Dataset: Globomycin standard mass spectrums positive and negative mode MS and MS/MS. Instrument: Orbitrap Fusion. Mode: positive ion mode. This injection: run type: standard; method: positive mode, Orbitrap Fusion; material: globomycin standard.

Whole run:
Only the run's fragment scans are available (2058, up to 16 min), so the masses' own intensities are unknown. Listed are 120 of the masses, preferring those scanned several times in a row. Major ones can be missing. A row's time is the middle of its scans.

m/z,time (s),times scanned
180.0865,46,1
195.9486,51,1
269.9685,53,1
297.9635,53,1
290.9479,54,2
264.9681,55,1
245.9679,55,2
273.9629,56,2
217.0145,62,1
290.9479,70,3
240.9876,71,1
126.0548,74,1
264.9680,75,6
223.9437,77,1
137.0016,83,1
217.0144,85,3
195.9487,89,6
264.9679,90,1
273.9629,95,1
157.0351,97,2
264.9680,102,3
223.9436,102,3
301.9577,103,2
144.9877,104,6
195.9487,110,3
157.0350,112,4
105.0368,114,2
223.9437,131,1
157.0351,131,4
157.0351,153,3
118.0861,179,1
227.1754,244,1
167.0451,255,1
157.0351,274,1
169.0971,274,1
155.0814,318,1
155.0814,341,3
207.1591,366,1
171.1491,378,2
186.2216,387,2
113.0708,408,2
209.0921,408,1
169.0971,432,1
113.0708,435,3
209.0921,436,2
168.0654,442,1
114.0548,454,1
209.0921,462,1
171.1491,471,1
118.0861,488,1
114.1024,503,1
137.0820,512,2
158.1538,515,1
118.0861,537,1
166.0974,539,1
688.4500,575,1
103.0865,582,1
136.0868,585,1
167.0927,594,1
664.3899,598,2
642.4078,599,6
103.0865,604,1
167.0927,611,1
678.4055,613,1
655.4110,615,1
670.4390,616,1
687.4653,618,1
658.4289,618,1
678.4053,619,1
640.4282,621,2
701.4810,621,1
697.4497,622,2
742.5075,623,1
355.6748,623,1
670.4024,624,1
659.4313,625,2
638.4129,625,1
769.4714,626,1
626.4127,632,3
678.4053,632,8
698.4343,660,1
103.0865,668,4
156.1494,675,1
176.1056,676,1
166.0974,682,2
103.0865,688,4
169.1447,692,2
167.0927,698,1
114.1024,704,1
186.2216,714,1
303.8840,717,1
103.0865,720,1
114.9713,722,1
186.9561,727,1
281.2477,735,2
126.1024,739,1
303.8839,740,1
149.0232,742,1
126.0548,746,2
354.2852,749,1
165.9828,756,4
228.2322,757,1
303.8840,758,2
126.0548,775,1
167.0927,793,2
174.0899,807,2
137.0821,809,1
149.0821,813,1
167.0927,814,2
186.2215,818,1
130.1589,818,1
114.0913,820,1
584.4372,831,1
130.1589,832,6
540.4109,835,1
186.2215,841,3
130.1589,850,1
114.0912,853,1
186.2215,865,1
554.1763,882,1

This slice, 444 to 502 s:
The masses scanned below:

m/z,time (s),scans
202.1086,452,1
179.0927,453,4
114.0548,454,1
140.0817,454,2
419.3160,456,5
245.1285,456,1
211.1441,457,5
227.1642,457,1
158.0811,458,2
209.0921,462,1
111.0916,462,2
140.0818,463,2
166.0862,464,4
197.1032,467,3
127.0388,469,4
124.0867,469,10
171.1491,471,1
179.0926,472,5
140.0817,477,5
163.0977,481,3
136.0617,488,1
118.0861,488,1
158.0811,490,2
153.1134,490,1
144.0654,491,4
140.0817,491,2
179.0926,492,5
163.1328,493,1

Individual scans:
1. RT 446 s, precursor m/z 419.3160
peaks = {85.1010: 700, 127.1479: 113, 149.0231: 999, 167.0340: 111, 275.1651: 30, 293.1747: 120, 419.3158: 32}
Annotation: [M+H]+ of C26H42O4; probably Diisononyl phthalate, CC(C)CCCCCCOC(=O)c1ccccc1C(=O)OCCCCCCC(C)C or a near isomer. Confidence 0.84. Class: Benzene and substituted derivatives.
Chance of each structure for C26H42O4 [M+H]+: Diisononyl phthalate, CC(C)CCCCCCOC(=O)c1ccccc1C(=O)OCCCCCCC(C)C 0.37; Bis(3,5,5-trimethylhexyl) phthalate, CC(CCOC(=O)c1ccccc1C(=O)OCCC(C)CC(C)(C)C)CC(C)(C)C 0.08; something else 0.55
Fragment ions: m/z 85.1010 C6H13+; m/z 127.1479 C9H19+; m/z 149.0231 C8H5O3+; m/z 167.0340 C8H7O4+; m/z 293.1747 C17H25O4+ (loss of C9H18); m/z 419.3158 precursor

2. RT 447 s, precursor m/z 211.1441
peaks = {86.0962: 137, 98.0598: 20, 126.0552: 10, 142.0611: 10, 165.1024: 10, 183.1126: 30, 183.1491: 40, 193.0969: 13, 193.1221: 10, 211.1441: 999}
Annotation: The ion is C11H19N2O2+. Confidence 0.99.
Fragment ions: m/z 86.0962 C5H12N+ (loss of C6H7NO2); m/z 98.0598 C5H8NO+ (loss of C6H11NO); m/z 126.0552 C6H8NO2+ (loss of C5H11N); m/z 165.1024 C9H13N2O+ (loss of C2H6O); m/z 183.1126 C9H15N2O2+ (loss of C2H4); m/z 183.1491 C10H19N2O+ (loss of CO); m/z 211.1441 precursor

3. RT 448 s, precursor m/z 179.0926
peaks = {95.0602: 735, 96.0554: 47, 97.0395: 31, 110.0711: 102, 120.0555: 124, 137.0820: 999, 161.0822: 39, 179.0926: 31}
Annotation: The ion is C8H11N4O+. Confidence 1.00.
Fragment ions: m/z 95.0602 C5H7N2+ (loss of C3H4N2O); m/z 96.0554 C4H6N3+ (loss of C4H5NO); m/z 110.0711 C5H8N3+ (loss of C3H3NO); m/z 120.0555 C6H6N3+ (loss of C2H5NO); m/z 137.0820 C6H9N4+ (loss of C2H2O); m/z 179.0926 precursor

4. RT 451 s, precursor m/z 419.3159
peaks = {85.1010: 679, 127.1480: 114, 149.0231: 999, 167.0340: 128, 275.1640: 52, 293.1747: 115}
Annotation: The ion is C26H43O4+. Confidence 0.99. Class: Benzene and substituted derivatives.
Fragment ions: m/z 85.1010 C6H13+; m/z 127.1480 C9H19+; m/z 149.0231 C8H5O3+; m/z 167.0340 C8H7O4+; m/z 275.1640 C17H23O3+ (loss of C9H20O); m/z 293.1747 C17H25O4+ (loss of C9H18)

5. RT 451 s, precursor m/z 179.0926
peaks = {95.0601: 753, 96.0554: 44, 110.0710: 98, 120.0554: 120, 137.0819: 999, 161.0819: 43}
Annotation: The ion is C8H11N4O+. Confidence 1.00.
Fragment ions: m/z 95.0601 C5H7N2+ (loss of C3H4N2O); m/z 96.0554 C4H6N3+ (loss of C4H5NO); m/z 110.0710 C5H8N3+ (loss of C3H3NO); m/z 120.0554 C6H6N3+ (loss of C2H5NO); m/z 137.0819 C6H9N4+ (loss of C2H2O); m/z 161.0819 C8H9N4+ (loss of H2O)

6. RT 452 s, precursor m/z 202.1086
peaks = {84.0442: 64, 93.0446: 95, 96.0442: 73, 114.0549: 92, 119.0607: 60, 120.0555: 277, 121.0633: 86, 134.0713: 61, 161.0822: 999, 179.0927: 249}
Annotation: The ion is C10H12N5+. Confidence 1.00.
Fragment ions: m/z 93.0446 C5H5N2+ (loss of C5H7N3); m/z 119.0607 C7H7N2+ (loss of C3H5N3); m/z 120.0555 C6H6N3+ (loss of C4H6N2); m/z 134.0713 C7H8N3+ (loss of C3H4N2); m/z 161.0822 C8H9N4+ (loss of C2H3N)

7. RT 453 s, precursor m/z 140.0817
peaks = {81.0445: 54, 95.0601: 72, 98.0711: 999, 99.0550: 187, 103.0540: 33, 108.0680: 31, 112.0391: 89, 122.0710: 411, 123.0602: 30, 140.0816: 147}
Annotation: Likely formula C6H9N3O ([M+H]+, ion C6H10N3O+). Confidence 0.92. Class: Organonitrogen compounds.
Chance of each structure for C6H9N3O [M+H]+: N-(2-methylpyrazol-3-yl)acetamide, CC(=O)Nc1ccnn1C 0.21; 4-Amino-5-hydroxymethyl-2-methylpyrimidine, Cc1ncc(CO)c(=N)[nH]1 0.06; something else 0.73
Fragment ions: m/z 81.0445 C4H5N2+ (loss of C2H5NO); m/z 95.0601 C5H7N2+ (loss of CH3NO); m/z 98.0711 C4H8N3+ (loss of C2H2O); m/z 99.0550 C4H7N2O+ (loss of C2H3N); m/z 122.0710 C6H8N3+ (loss of H2O); m/z 140.0816 precursor

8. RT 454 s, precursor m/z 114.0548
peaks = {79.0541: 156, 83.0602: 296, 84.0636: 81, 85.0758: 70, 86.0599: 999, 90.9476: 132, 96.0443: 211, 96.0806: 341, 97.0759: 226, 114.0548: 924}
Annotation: Likely formula C5H7NO2 ([M+H]+, ion C5H8NO2+). Confidence 0.80.
Fragment ions: m/z 86.0599 C4H8NO+ (loss of CO); m/z 96.0443 C5H6NO+ (loss of H2O); m/z 114.0548 precursor

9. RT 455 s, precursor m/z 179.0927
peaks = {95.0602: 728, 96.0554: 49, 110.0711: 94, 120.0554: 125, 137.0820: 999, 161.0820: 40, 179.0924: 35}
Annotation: The ion is C8H11N4O+. Confidence 1.00.
Fragment ions: m/z 95.0602 C5H7N2+ (loss of C3H4N2O); m/z 96.0554 C4H6N3+ (loss of C4H5NO); m/z 110.0711 C5H8N3+ (loss of C3H3NO); m/z 120.0554 C6H6N3+ (loss of C2H5NO); m/z 137.0820 C6H9N4+ (loss of C2H2O); m/z 161.0820 C8H9N4+ (loss of H2O); m/z 179.0924 precursor

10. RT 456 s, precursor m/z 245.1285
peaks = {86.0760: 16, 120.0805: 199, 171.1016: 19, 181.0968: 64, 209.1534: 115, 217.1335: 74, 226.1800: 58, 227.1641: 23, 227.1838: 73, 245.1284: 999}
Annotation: Likely formula C14H16N2O2 ([M+H]+, ion C14H17N2O2+). Confidence 0.95.
Chance of each structure for C14H16N2O2 [M+H]+: cyclo(L-Phe-D-Pro), O=C1NC(Cc2ccccc2)C(=O)N2CCCC12 0.29; CC1C(=O)N2CCCC2C(=O)N1c1ccccc1 0.05; something else 0.66
Fragment ions: m/z 120.0805 C8H10N+ (loss of C6H7NO2); m/z 181.0968 C9H13N2O2+ (loss of C5H4); m/z 217.1335 C13H17N2O+ (loss of CO); m/z 245.1284 precursor

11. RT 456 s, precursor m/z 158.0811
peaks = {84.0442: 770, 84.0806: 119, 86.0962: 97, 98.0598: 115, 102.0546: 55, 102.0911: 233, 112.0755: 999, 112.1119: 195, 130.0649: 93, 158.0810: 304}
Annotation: The ion is C7H12NO3+. Confidence 1.00. Class: Carboxylic acids and derivatives.
Chance of each structure: 2-(ethylamino)pentanedioic acid, CCNC(CCC(=O)O)C(=O)O as [M+H-H2O]+ 0.10; 1-ethyl-5-oxopyrrolidine-2-carboxylic acid, CCN1C(=O)CCC1C(=O)O as [M+H]+ 0.06; something else 0.84
Fragment ions: m/z 84.0442 C4H6NO+ (loss of C3H6O2); m/z 84.0806 C5H10N+ (loss of C2H2O3); m/z 86.0962 C5H12N+ (loss of C2O3); m/z 98.0598 C5H8NO+ (loss of C2H4O2); m/z 102.0546 C4H8NO2+ (loss of C3H4O); m/z 102.0911 C5H12NO+ (loss of C2O2); m/z 112.0755 C6H10NO+ (loss of CH2O2); m/z 158.0810 precursor

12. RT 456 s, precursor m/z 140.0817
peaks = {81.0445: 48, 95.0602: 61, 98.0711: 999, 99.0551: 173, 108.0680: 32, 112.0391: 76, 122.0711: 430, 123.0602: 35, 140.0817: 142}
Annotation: Likely formula C6H9N3O ([M+H]+, ion C6H10N3O+). Confidence 0.92. Class: Organonitrogen compounds.
Chance of each structure for C6H9N3O [M+H]+: N-(2-methylpyrazol-3-yl)acetamide, CC(=O)Nc1ccnn1C 0.21; 4-Amino-5-hydroxymethyl-2-methylpyrimidine, Cc1ncc(CO)c(=N)[nH]1 0.06; something else 0.73
Fragment ions: m/z 81.0445 C4H5N2+ (loss of C2H5NO); m/z 95.0602 C5H7N2+ (loss of CH3NO); m/z 98.0711 C4H8N3+ (loss of C2H2O); m/z 99.0551 C4H7N2O+ (loss of C2H3N); m/z 122.0711 C6H8N3+ (loss of H2O); m/z 140.0817 precursor

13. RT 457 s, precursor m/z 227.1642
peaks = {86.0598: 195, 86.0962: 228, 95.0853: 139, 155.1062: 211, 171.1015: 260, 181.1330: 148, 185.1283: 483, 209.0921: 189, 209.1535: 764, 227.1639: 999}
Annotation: Precursor loses H2O to 209.1535, C4H8 to 171.1015. Fragments with one fitting formula: 171.1015 C9H15O3+, 155.1062 C9H15O2+, 95.0853 C7H11+. Formula: undetermined. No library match.

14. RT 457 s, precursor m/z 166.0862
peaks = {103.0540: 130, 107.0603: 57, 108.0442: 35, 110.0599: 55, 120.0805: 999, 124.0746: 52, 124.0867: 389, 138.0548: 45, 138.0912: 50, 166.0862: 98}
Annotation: Likely formula C9H11NO2 ([M+H]+, ion C9H12NO2+). Confidence 0.90.
Chance of each structure: Cinnamic acid, O=C(O)C=Cc1ccccc1 as [M+NH4]+ 0.06; Phenylalanine, NC(Cc1ccccc1)C(=O)O as [M+H]+ 0.04; something else 0.90
Fragment ions: m/z 103.0540 C8H7+ (loss of CH5NO2); m/z 110.0599 C6H8NO+ (loss of C3H4O); m/z 120.0805 C8H10N+ (loss of CH2O2); m/z 124.0746 C7H10NO+ (loss of C2H2O); m/z 138.0548 C7H8NO2+ (loss of C2H4); m/z 138.0912 C8H12NO+ (loss of CO); m/z 166.0862 precursor

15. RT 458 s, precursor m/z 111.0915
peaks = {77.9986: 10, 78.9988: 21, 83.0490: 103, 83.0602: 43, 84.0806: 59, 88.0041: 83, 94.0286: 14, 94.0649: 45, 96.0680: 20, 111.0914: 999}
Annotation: The ion is C6H11N2+.

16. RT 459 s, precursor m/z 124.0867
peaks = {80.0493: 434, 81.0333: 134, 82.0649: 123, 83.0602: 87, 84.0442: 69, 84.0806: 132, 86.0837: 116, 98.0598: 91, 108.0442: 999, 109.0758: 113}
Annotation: Best ion formula, uncertain: C6H10N3+.

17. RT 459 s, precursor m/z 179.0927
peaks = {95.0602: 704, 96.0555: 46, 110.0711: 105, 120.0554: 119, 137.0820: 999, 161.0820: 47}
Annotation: The ion is C8H11N4O+. Confidence 1.00.
Fragment ions: m/z 95.0602 C5H7N2+ (loss of C3H4N2O); m/z 96.0555 C4H6N3+ (loss of C4H5NO); m/z 110.0711 C5H8N3+ (loss of C3H3NO); m/z 120.0554 C6H6N3+ (loss of C2H5NO); m/z 137.0820 C6H9N4+ (loss of C2H2O); m/z 161.0820 C8H9N4+ (loss of H2O)

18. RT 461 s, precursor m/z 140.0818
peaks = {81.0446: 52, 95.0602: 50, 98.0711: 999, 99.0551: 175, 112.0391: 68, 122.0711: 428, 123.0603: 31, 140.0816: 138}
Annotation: Likely formula C6H9N3O ([M+H]+, ion C6H10N3O+). Confidence 0.93. Class: Organonitrogen compounds.
Chance of each structure for C6H9N3O [M+H]+: N-(2-methylpyrazol-3-yl)acetamide, CC(=O)Nc1ccnn1C 0.21; 4-Amino-5-hydroxymethyl-2-methylpyrimidine, Cc1ncc(CO)c(=N)[nH]1 0.06; something else 0.73
Fragment ions: m/z 81.0446 C4H5N2+ (loss of C2H5NO); m/z 95.0602 C5H7N2+ (loss of CH3NO); m/z 98.0711 C4H8N3+ (loss of C2H2O); m/z 99.0551 C4H7N2O+ (loss of C2H3N); m/z 122.0711 C6H8N3+ (loss of H2O); m/z 140.0816 precursor

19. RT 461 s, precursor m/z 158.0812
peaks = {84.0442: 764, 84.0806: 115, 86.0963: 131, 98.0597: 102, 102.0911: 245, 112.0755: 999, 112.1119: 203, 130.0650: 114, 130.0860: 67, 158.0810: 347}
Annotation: The ion is C7H12NO3+. Confidence 1.00. Class: Carboxylic acids and derivatives.
Chance of each structure: 2-(ethylamino)pentanedioic acid, CCNC(CCC(=O)O)C(=O)O as [M+H-H2O]+ 0.10; 1-ethyl-5-oxopyrrolidine-2-carboxylic acid, CCN1C(=O)CCC1C(=O)O as [M+H]+ 0.06; something else 0.84
Fragment ions: m/z 84.0442 C4H6NO+ (loss of C3H6O2); m/z 84.0806 C5H10N+ (loss of C2H2O3); m/z 86.0963 C5H12N+ (loss of C2O3); m/z 98.0597 C5H8NO+ (loss of C2H4O2); m/z 102.0911 C5H12NO+ (loss of C2O2); m/z 112.0755 C6H10NO+ (loss of CH2O2); m/z 130.0860 C6H12NO2+ (loss of CO); m/z 158.0810 precursor

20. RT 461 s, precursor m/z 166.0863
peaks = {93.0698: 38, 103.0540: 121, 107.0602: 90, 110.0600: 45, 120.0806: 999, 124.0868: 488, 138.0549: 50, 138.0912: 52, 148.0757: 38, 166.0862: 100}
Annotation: [M+H]+ of C9H11NO2, probably Phenylalanine, NC(Cc1ccccc1)C(=O)O. Confidence 0.87. Class: Carboxylic acids and derivatives.
Chance of each structure for C9H11NO2 [M+H]+: Phenylalanine, NC(Cc1ccccc1)C(=O)O 0.87; something else 0.13
Fragment ions: m/z 103.0540 C8H7+ (loss of CH5NO2); m/z 110.0600 C6H8NO+ (loss of C3H4O); m/z 120.0806 C8H10N+ phenylalanine immonium; m/z 138.0549 C7H8NO2+ (loss of C2H4); m/z 138.0912 C8H12NO+ (loss of CO); m/z 166.0862 precursor

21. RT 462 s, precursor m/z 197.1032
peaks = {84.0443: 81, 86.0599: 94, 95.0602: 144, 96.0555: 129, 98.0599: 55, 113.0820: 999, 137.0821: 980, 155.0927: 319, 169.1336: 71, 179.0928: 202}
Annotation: Likely formula C8H12N4O2 ([M+H]+, ion C8H13N4O2+). Confidence 0.96.
Fragment ions: m/z 84.0443 C4H6NO+ (loss of C4H7N3O); m/z 86.0599 C4H8NO+ (loss of C4H5N3O); m/z 95.0602 C5H7N2+ (loss of C3H6N2O2); m/z 96.0555 C4H6N3+ (loss of C4H7NO2); m/z 98.0599 C5H8NO+ (loss of C3H5N3O); m/z 113.0820 C4H9N4+ (loss of C4H4O2); m/z 137.0821 C6H9N4+ (loss of C2H4O2); m/z 155.0927 C6H11N4O+ (loss of C2H2O); m/z 179.0928 C8H11N4O+ (loss of H2O)

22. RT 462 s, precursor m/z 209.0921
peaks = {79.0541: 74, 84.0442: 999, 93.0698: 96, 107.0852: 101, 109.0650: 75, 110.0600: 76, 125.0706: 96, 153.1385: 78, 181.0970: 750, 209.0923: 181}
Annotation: The ion is C10H13N2O3+. Confidence 0.99. Class: Carboxylic acids and derivatives.
Chance of each structure for C10H14N2O4 [M+H-H2O]+: Cyclo(Pro-Glu), O=C(O)CCC1NC(=O)C2CCCN2C1=O 0.32; PyroGlu-Pro, O=C1CCC(C(=O)N2CCCC2C(=O)O)N1 0.04; something else 0.64
Fragment ions: m/z 79.0541 C6H7+ (loss of C4H6N2O3); m/z 84.0442 C4H6NO+ (loss of C6H7NO2); m/z 93.0698 C7H9+ (loss of C3H4N2O3); m/z 107.0852 C8H11+ (loss of C2H2N2O3); m/z 109.0650 C7H9O+ (loss of C3H4N2O2); m/z 110.0600 C6H8NO+ (loss of C4H5NO2); m/z 125.0706 C6H9N2O+ (loss of C4H4O2); m/z 181.0970 C9H13N2O2+ (loss of CO); m/z 209.0923 precursor

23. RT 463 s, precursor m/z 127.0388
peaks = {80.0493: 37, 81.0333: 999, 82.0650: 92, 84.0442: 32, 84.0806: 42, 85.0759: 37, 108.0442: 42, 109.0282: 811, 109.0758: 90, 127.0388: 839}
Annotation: The ion is C6H7O3+. Confidence 1.00. Class: Phenols.
Fragment ions: m/z 81.0333 C5H5O+ (loss of CH2O2); m/z 109.0282 C6H5O2+ (loss of H2O); m/z 127.0388 precursor

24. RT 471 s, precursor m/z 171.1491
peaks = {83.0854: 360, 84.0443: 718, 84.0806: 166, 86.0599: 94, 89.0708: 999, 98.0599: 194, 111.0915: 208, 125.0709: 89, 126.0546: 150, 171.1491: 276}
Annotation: Likely formula C9H18N2O ([M+H]+, ion C9H19N2O+). Confidence 0.92.
Fragment ions: m/z 83.0854 C6H11+ (loss of C3H8N2O); m/z 84.0443 C4H6NO+ (loss of C5H13N); m/z 84.0806 C5H10N+ (loss of C4H9NO); m/z 86.0599 C4H8NO+ (loss of C5H11N); m/z 89.0708 C3H9N2O+ (loss of C6H10); m/z 98.0599 C5H8NO+ (loss of C4H11N); m/z 111.0915 C6H11N2+ (loss of C3H8O); m/z 171.1491 precursor

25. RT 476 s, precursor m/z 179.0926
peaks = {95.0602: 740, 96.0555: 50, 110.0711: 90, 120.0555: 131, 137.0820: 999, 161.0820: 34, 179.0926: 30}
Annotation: The ion is C8H11N4O+. Confidence 1.00.
Fragment ions: m/z 95.0602 C5H7N2+ (loss of C3H4N2O); m/z 96.0555 C4H6N3+ (loss of C4H5NO); m/z 110.0711 C5H8N3+ (loss of C3H3NO); m/z 120.0555 C6H6N3+ (loss of C2H5NO); m/z 137.0820 C6H9N4+ (loss of C2H2O); m/z 179.0926 precursor

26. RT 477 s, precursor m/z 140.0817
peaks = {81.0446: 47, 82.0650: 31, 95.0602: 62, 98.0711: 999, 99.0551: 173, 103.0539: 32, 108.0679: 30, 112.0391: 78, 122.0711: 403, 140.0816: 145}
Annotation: Likely formula C6H9N3O ([M+H]+, ion C6H10N3O+). Confidence 0.93. Class: Organonitrogen compounds.
Chance of each structure for C6H9N3O [M+H]+: N-(2-methylpyrazol-3-yl)acetamide, CC(=O)Nc1ccnn1C 0.21; 4-Amino-5-hydroxymethyl-2-methylpyrimidine, Cc1ncc(CO)c(=N)[nH]1 0.06; something else 0.73
Fragment ions: m/z 81.0446 C4H5N2+ (loss of C2H5NO); m/z 95.0602 C5H7N2+ (loss of CH3NO); m/z 98.0711 C4H8N3+ (loss of C2H2O); m/z 99.0551 C4H7N2O+ (loss of C2H3N); m/z 122.0711 C6H8N3+ (loss of H2O); m/z 140.0816 precursor

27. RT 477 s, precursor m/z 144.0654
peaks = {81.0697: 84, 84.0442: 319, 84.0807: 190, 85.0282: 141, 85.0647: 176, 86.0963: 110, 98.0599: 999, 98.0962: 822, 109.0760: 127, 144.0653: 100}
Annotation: Likely formula C6H9NO3 ([M+H]+, ion C6H10NO3+). Confidence 0.95. Class: Carboxylic acids and derivatives.
Fragment ions: m/z 84.0442 C4H6NO+ (loss of C2H4O2); m/z 85.0282 C4H5O2+ (loss of C2H5NO); m/z 85.0647 C5H9O+ (loss of CHNO2); m/z 98.0599 C5H8NO+ (loss of CH2O2); m/z 144.0653 precursor

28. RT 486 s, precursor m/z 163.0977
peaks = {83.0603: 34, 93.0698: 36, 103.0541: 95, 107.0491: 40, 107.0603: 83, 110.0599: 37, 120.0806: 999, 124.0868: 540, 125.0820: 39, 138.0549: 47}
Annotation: The ion is C8H11N4+.

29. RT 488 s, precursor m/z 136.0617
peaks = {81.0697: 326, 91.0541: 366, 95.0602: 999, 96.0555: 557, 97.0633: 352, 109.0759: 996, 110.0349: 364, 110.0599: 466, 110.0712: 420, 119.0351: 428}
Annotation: Best ion formula, uncertain: C5H6N5+. Some main peaks are unassigned, so the spectrum may be mixed.

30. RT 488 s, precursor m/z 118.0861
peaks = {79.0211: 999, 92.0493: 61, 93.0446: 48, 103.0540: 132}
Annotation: Best ion formula, uncertain: C5H12NO2+. Some main peaks are unassigned, so the spectrum may be mixed.

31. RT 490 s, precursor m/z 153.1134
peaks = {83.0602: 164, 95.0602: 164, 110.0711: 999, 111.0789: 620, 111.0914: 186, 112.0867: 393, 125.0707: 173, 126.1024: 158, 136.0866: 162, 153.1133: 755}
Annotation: The ion is C7H13N4+. Confidence 1.00.
Fragment ions: m/z 83.0602 C4H7N2+ (loss of C3H6N2); m/z 95.0602 C5H7N2+ (loss of C2H6N2); m/z 110.0711 C5H8N3+ (loss of C2H5N); m/z 111.0914 C6H11N2+ (loss of CH2N2); m/z 112.0867 C5H10N3+ (loss of C2H3N); m/z 126.1024 C6H12N3+ (loss of HCN); m/z 136.0866 C7H10N3+ (loss of NH3); m/z 153.1133 precursor

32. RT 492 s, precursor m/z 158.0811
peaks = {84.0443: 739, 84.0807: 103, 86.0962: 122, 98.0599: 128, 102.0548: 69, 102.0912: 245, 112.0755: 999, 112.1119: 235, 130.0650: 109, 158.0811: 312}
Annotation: The ion is C7H12NO3+. Confidence 1.00. Class: Carboxylic acids and derivatives.
Chance of each structure: 2-(ethylamino)pentanedioic acid, CCNC(CCC(=O)O)C(=O)O as [M+H-H2O]+ 0.10; 1-ethyl-5-oxopyrrolidine-2-carboxylic acid, CCN1C(=O)CCC1C(=O)O as [M+H]+ 0.06; something else 0.84
Fragment ions: m/z 84.0443 C4H6NO+ (loss of C3H6O2); m/z 84.0807 C5H10N+ (loss of C2H2O3); m/z 86.0962 C5H12N+ (loss of C2O3); m/z 98.0599 C5H8NO+ (loss of C2H4O2); m/z 102.0548 C4H8NO2+ (loss of C3H4O); m/z 102.0912 C5H12NO+ (loss of C2O2); m/z 112.0755 C6H10NO+ (loss of CH2O2); m/z 158.0811 precursor

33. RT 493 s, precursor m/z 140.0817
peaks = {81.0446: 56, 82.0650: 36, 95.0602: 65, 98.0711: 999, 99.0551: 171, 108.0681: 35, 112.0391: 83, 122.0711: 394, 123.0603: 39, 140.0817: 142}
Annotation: Likely formula C6H9N3O ([M+H]+, ion C6H10N3O+). Confidence 0.93. Class: Organonitrogen compounds.
Chance of each structure for C6H9N3O [M+H]+: N-(2-methylpyrazol-3-yl)acetamide, CC(=O)Nc1ccnn1C 0.21; 4-Amino-5-hydroxymethyl-2-methylpyrimidine, Cc1ncc(CO)c(=N)[nH]1 0.06; something else 0.73
Fragment ions: m/z 81.0446 C4H5N2+ (loss of C2H5NO); m/z 95.0602 C5H7N2+ (loss of CH3NO); m/z 98.0711 C4H8N3+ (loss of C2H2O); m/z 99.0551 C4H7N2O+ (loss of C2H3N); m/z 122.0711 C6H8N3+ (loss of H2O); m/z 140.0817 precursor

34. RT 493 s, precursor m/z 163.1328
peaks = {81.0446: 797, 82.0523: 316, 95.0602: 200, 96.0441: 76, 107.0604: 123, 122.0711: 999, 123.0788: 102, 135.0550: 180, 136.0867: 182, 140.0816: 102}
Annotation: Formula: undetermined. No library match.

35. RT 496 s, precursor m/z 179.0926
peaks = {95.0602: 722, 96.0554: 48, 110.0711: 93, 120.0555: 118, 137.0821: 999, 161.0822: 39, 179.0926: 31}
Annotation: The ion is C8H11N4O+. Confidence 1.00.
Fragment ions: m/z 95.0602 C5H7N2+ (loss of C3H4N2O); m/z 96.0554 C4H6N3+ (loss of C4H5NO); m/z 110.0711 C5H8N3+ (loss of C3H3NO); m/z 120.0555 C6H6N3+ (loss of C2H5NO); m/z 137.0821 C6H9N4+ (loss of C2H2O); m/z 179.0926 precursor

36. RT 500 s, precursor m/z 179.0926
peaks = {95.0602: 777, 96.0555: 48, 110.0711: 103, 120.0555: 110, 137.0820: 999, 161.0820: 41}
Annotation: The ion is C8H11N4O+. Confidence 1.00.
Fragment ions: m/z 95.0602 C5H7N2+ (loss of C3H4N2O); m/z 96.0555 C4H6N3+ (loss of C4H5NO); m/z 110.0711 C5H8N3+ (loss of C3H3NO); m/z 120.0555 C6H6N3+ (loss of C2H5NO); m/z 137.0820 C6H9N4+ (loss of C2H2O); m/z 161.0820 C8H9N4+ (loss of H2O)

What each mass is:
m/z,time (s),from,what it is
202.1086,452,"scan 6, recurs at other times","C10H12N5+ (perhaps background, or a peak's tail)"
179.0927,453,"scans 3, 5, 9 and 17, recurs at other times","C8H11N4O+ (perhaps background, or a peak's tail)"
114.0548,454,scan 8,probably C5H7NO2 [M+H]+
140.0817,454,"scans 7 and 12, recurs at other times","probably C6H9N3O [M+H]+ (perhaps background, or a peak's tail)"
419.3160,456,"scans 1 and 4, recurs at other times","likely Diisononyl phthalate or an isomer, C26H42O4 [M+H]+, usually a lab contaminant (perhaps background, or a peak's tail)"
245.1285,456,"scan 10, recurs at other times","probably C14H16N2O2 [M+H]+ (perhaps background, or a peak's tail)"
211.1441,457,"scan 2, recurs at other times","C11H19N2O2+ (perhaps background, or a peak's tail)"
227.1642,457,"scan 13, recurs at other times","unassigned (perhaps background, or a peak's tail)"
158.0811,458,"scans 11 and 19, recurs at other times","C7H12NO3+ (perhaps background, or a peak's tail)"
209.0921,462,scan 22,C10H13N2O3+
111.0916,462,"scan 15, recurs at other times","probably C6H11N2+ (perhaps background, or a peak's tail)"
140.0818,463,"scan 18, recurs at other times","probably C6H9N3O [M+H]+ (perhaps background, or a peak's tail)"
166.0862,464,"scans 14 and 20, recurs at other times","likely Phenylalanine, C9H11NO2 [M+H]+ (perhaps background, or a peak's tail)"
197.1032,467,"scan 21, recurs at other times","probably C8H12N4O2 [M+H]+ (perhaps background, or a peak's tail)"
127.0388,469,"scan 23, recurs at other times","C6H7O3+ (perhaps background, or a peak's tail)"
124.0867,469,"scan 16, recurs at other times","tentatively C6H10N3+ (perhaps background, or a peak's tail)"
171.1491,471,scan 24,probably C9H18N2O [M+H]+
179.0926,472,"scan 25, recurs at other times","C8H11N4O+ (perhaps background, or a peak's tail)"
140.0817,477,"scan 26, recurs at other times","probably C6H9N3O [M+H]+ (perhaps background, or a peak's tail)"
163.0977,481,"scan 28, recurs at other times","probably C8H11N4+ (perhaps background, or a peak's tail)"
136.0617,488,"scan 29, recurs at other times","tentatively C5H6N5+ (the spectrum may be mixed) (perhaps background, or a peak's tail)"
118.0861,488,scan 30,tentatively C5H12NO2+ (the spectrum may be mixed)
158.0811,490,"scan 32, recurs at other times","C7H12NO3+ (perhaps background, or a peak's tail)"
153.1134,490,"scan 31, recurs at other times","C7H13N4+ (perhaps background, or a peak's tail)"
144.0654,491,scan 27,probably C6H9NO3 [M+H]+
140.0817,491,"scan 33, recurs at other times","probably C6H9N3O [M+H]+ (perhaps background, or a peak's tail)"
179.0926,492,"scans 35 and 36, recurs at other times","C8H11N4O+ (perhaps background, or a peak's tail)"
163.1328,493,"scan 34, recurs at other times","unassigned (perhaps background, or a peak's tail)"